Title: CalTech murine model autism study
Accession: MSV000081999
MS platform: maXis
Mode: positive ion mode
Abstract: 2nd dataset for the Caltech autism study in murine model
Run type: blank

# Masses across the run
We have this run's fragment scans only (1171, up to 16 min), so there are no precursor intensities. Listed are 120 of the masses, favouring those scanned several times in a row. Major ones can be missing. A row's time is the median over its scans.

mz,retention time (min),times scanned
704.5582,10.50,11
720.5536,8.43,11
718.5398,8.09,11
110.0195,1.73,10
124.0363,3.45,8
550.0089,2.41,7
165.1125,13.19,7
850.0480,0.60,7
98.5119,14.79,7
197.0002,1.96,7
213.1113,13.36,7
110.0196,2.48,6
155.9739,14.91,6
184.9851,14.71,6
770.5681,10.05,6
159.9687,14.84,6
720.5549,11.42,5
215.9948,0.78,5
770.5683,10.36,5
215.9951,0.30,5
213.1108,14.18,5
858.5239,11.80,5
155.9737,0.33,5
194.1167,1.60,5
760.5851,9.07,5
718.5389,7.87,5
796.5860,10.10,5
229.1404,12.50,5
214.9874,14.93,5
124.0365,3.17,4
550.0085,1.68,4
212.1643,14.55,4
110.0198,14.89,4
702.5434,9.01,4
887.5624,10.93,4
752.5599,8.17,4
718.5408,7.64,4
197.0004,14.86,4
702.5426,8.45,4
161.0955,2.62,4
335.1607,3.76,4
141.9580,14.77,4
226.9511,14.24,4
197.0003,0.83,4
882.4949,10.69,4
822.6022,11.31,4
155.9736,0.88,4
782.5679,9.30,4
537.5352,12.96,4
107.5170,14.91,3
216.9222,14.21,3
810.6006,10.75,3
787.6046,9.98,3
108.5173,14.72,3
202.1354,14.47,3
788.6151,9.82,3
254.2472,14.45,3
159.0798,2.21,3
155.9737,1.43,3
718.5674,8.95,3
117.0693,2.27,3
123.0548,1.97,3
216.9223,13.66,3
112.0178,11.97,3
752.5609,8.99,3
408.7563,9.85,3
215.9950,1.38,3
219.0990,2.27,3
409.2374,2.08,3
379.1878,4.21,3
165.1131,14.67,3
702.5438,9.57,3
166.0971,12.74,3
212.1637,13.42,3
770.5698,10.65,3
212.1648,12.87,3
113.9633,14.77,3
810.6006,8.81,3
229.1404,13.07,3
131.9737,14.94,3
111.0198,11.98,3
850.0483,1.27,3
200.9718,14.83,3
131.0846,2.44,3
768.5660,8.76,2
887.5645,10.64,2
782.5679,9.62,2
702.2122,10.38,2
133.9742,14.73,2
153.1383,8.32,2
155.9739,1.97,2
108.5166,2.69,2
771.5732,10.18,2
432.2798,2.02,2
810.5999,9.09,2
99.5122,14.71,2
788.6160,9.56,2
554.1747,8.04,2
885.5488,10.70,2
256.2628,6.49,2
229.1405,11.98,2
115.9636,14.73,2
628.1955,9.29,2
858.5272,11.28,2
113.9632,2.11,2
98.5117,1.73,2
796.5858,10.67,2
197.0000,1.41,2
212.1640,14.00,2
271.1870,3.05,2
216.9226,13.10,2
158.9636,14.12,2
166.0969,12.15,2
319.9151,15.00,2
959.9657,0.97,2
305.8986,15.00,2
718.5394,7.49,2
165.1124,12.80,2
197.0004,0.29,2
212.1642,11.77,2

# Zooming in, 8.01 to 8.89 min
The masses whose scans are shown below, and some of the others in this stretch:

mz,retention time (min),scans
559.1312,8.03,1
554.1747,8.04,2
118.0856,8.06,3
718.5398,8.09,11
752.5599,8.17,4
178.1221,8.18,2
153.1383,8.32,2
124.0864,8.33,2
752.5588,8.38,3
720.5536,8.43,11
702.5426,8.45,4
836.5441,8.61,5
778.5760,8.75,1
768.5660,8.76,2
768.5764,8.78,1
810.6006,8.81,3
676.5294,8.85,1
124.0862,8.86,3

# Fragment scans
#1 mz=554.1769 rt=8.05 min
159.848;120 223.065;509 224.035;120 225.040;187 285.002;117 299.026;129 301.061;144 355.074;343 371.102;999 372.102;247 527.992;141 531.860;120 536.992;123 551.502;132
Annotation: Likely siloxane background ion. A better scan would help confirm this.

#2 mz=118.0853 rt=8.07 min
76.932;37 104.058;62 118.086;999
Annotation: Composition C5H12NO2+; not identified further. A better scan would help confirm this.

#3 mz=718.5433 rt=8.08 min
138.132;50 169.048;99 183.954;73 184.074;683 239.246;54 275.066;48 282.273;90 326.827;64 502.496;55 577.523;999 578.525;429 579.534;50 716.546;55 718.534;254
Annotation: Composition C39H77NO8P+; not identified further. Class: Glycerophospholipids.
Annotated peaks: 169.048 C8H9O4+; 184.074 C5H15NO4P+; 275.066 C11H16O6P+; 502.496 C34H64NO+; 579.534 C37H71O4+; 718.534 precursor

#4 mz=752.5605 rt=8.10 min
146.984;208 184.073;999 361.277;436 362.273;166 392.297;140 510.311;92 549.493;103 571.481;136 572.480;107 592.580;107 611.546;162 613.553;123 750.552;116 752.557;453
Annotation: Best ion formula, uncertain: C43H79NO7P+.
Annotated peaks: 146.984 C4H4O4P+; 184.073 C5H15NO4P+; 571.481 C34H68O4P+; 592.580 C42H74N+; 613.553 C41H73O3+

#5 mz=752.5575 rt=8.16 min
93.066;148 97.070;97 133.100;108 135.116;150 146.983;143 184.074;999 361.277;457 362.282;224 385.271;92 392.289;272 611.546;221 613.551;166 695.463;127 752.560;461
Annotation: Best ion formula, uncertain: C43H79NO7P+.
Annotated peaks: 133.100 C10H13+; 135.116 C10H15+; 146.983 C4H4O4P+; 184.074 C5H15NO4P+; 392.289 C20H43NO4P+; 613.551 C41H73O3+; 752.560 precursor

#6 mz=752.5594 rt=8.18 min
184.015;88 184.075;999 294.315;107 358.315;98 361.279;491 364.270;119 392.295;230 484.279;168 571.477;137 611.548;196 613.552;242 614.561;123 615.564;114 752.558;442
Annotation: Best ion formula, uncertain: C43H79NO7P+.
Annotated peaks: 184.015 C7H7NO3P+; 184.075 C12H10NO+; 294.315 C20H40N+; 484.279 C25H43NO6P+; 613.552 C41H73O3+; 752.558 precursor

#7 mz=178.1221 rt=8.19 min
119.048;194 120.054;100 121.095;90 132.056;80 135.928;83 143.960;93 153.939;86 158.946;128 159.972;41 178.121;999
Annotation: Best ion formula, uncertain: C11H16NO+.

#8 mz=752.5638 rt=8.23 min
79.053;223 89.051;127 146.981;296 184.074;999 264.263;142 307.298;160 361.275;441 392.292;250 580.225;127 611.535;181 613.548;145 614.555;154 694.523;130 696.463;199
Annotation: A weak lead: PE O-38:5, C43H78NO7P, [M+H]+. A better scan would help confirm this.
Annotated peaks: 79.053 C6H7+; 307.298 C21H39O+; 361.275 C23H37O3+; 611.535 C41H71O3+

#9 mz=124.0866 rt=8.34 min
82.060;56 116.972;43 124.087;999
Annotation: Best ion formula, uncertain: C6H10N3+. A better scan would help confirm this.

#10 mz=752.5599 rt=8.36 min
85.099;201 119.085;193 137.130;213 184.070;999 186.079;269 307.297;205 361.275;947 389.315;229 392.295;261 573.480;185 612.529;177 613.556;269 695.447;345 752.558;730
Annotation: Best ion formula, uncertain: C43H79NO7P+. Class: Glycerophospholipids.
Annotated peaks: 119.085 C9H11+; 307.297 C21H39O+; 389.315 C22H46O3P+; 392.295 C27H38NO+; 613.556 C41H73O3+; 752.558 precursor

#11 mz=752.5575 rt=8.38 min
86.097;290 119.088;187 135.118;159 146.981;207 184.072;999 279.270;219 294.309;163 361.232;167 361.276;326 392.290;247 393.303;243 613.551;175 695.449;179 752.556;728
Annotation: Best ion formula, uncertain: C43H79NO7P+.
Annotated peaks: 86.097 C5H12N+; 135.118 C10H15+; 184.072 C5H15NO4P+; 279.270 C19H35O+; 392.290 C20H43NO4P+; 752.556 precursor

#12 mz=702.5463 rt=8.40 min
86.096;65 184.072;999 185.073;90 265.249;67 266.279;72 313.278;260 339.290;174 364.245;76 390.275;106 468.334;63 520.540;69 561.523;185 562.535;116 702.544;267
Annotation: Best ion formula, uncertain: C39H77NO7P+. A better scan would help confirm this.
Annotated peaks: 86.096 C5H12N+; 184.072 C5H15NO4P+; 339.290 C21H39O3+; 390.275 C20H41NO4P+; 520.540 C35H70NO+; 561.523 C37H69O3+; 562.535 C33H73NO3P+; 702.544 precursor

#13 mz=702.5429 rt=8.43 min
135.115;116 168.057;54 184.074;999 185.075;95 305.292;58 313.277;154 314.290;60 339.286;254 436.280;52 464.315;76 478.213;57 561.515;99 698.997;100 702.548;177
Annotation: Best ion formula, uncertain: C39H77NO7P+.
Annotated peaks: 339.286 C21H39O3+; 436.280 C21H43NO6P+; 464.315 C23H47NO6P+; 702.548 precursor

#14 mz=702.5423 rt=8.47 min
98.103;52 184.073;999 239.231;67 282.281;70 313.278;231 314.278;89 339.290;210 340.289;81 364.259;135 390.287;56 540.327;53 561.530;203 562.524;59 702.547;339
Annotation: Best ion formula, uncertain: C39H77NO7P+.
Annotated peaks: 184.073 C5H15NO4P+; 282.281 C18H36NO+; 339.290 C21H39O3+; 364.259 C18H39NO4P+; 702.547 precursor

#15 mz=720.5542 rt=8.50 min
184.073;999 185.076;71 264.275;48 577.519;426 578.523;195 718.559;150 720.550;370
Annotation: Fragments are those of a phosphatidylcholine. Mass fits PC 31:0, C39H78NO8P, as [M+H]+. Sum composition; the individual chains are not resolved.
Annotated peaks: 184.073 C5H15NO4P+; 577.519 C37H69O4+; 720.550 precursor

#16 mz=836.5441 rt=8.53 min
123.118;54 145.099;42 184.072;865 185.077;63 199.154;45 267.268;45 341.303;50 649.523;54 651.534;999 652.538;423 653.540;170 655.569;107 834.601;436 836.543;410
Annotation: PS 40:6, C46H78NO10P, [M+H]+; phosphatidylserine by its class-specific fragments.
Annotated peaks: 267.268 C18H35O+; 341.303 C21H41O3+; 655.569 C43H75O4+; 836.543 precursor

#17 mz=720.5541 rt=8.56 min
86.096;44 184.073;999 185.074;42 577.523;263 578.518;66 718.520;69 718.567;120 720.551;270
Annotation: phosphatidylcholine; PC 31:0; C39H78NO8P; [M+H]+.
Annotated peaks: 86.096 C5H12N+; 184.073 C5H15NO4P+; 720.551 precursor

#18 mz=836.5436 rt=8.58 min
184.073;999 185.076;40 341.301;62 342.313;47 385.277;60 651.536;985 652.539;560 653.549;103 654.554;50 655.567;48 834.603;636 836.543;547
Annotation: Level 3: PS 40:6 | C46H78NO10P | [M+H]+.
Annotated peaks: 653.549 C43H73O4+; 655.567 C43H75O4+; 836.543 precursor

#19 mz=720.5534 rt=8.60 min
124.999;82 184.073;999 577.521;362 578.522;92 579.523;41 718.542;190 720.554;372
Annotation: [M+H]+ of PC 31:0, C39H78NO8P (rule-based lipid annotation).
Annotated peaks: 124.999 C2H6O4P+; 184.073 C5H15NO4P+; 577.521 C37H69O4+; 720.554 precursor

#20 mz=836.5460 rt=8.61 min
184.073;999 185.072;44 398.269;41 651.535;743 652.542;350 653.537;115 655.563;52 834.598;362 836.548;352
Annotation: PS 40:6, C46H78NO10P, [M+H]+; phosphatidylserine by its class-specific fragments.
Annotated peaks: 652.542 C39H75NO4P+; 655.563 C43H75O4+; 836.548 precursor

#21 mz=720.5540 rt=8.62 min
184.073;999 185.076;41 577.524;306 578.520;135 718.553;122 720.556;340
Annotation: Fragments are those of a phosphatidylcholine. Mass fits PC 31:0, C39H78NO8P, as [M+H]+.
Annotated peaks: 184.073 C5H15NO4P+; 720.556 precursor

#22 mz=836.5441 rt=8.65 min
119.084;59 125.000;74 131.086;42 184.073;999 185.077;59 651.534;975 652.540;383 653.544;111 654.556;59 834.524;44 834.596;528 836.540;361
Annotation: Lipid: PS 40:6 (C46H78NO10P, [M+H]+).
Annotated peaks: 131.086 C10H11+; 836.540 precursor

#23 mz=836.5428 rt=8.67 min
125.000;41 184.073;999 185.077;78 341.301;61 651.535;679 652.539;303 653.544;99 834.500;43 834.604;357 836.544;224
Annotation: Level 3: PS 40:6 | C46H78NO10P | [M+H]+.

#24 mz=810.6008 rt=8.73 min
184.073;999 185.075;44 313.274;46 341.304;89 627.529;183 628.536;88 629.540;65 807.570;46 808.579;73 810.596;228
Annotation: Level 3: PC 38:4 | C46H84NO8P | [M+H]+. Sum composition; the individual chains are not resolved.
Annotated peaks: 184.073 C5H15NO4P+; 313.274 C19H37O3+; 341.304 C21H41O3+; 810.596 precursor

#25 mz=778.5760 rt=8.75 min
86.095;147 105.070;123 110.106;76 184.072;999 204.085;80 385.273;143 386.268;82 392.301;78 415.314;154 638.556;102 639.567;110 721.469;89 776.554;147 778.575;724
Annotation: Best ion formula, uncertain: C45H81NO7P+.
Annotated peaks: 105.070 C8H9+; 184.072 C5H15NO4P+; 639.567 C43H75O3+; 778.575 precursor

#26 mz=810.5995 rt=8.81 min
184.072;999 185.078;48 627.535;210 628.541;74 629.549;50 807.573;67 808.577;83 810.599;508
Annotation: Lipid: PC 38:4 (C46H84NO8P, [M+H]+).
Annotated peaks: 184.072 C5H15NO4P+; 627.535 C41H71O4+; 629.549 C41H73O4+; 810.599 precursor

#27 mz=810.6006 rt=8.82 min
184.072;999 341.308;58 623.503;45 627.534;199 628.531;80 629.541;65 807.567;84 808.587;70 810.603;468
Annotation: PC 38:4, C46H84NO8P, [M+H]+; phosphatidylcholine by its class-specific fragments.
Annotated peaks: 184.072 C5H15NO4P+; 627.534 C41H71O4+; 628.531 C40H70NO4+; 810.603 precursor

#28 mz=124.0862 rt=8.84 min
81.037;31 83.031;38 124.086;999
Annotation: Best ion formula, uncertain: C6H10N3+. A better scan would help confirm this.

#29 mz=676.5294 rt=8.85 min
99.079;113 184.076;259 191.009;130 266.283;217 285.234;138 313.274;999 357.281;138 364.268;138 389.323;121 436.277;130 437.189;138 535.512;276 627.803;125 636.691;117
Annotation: Best ion formula, uncertain: C37H75NO7P+. Class: Glycerophospholipids.
Annotated peaks: 99.079 C6H11O+; 184.076 C12H10NO+; 191.009 C6H8O5P+; 266.283 C18H36N+; 313.274 C19H37O3+; 535.512 C35H67O3+

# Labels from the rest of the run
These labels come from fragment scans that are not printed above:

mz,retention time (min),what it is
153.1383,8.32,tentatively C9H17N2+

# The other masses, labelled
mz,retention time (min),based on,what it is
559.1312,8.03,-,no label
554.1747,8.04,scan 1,probably a siloxane background ion
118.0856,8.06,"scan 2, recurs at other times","probably C5H12NO2+ (perhaps background, or a peak's tail)"
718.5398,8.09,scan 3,C39H77NO8P+
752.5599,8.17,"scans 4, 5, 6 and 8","tentatively PE O-38:5, C43H78NO7P [M+H]+"
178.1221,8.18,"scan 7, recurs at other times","tentatively C11H16NO+ (perhaps background, or a peak's tail)"
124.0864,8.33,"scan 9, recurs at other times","tentatively C6H10N3+ (perhaps background, or a peak's tail)"
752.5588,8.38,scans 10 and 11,tentatively C43H79NO7P+
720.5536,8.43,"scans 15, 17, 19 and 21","PC 31:0, C39H78NO8P [M+H]+"
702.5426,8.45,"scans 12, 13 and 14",tentatively C39H77NO7P+
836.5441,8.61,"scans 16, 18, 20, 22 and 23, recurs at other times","PS 40:6, C46H78NO10P [M+H]+ (perhaps background, or a peak's tail)"
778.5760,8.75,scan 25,tentatively C45H81NO7P+
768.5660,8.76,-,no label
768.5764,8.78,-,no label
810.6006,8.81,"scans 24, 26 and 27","PC 38:4, C46H84NO8P [M+H]+"
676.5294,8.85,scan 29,tentatively C37H75NO7P+
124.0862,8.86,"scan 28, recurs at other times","tentatively C6H10N3+ (perhaps background, or a peak's tail)"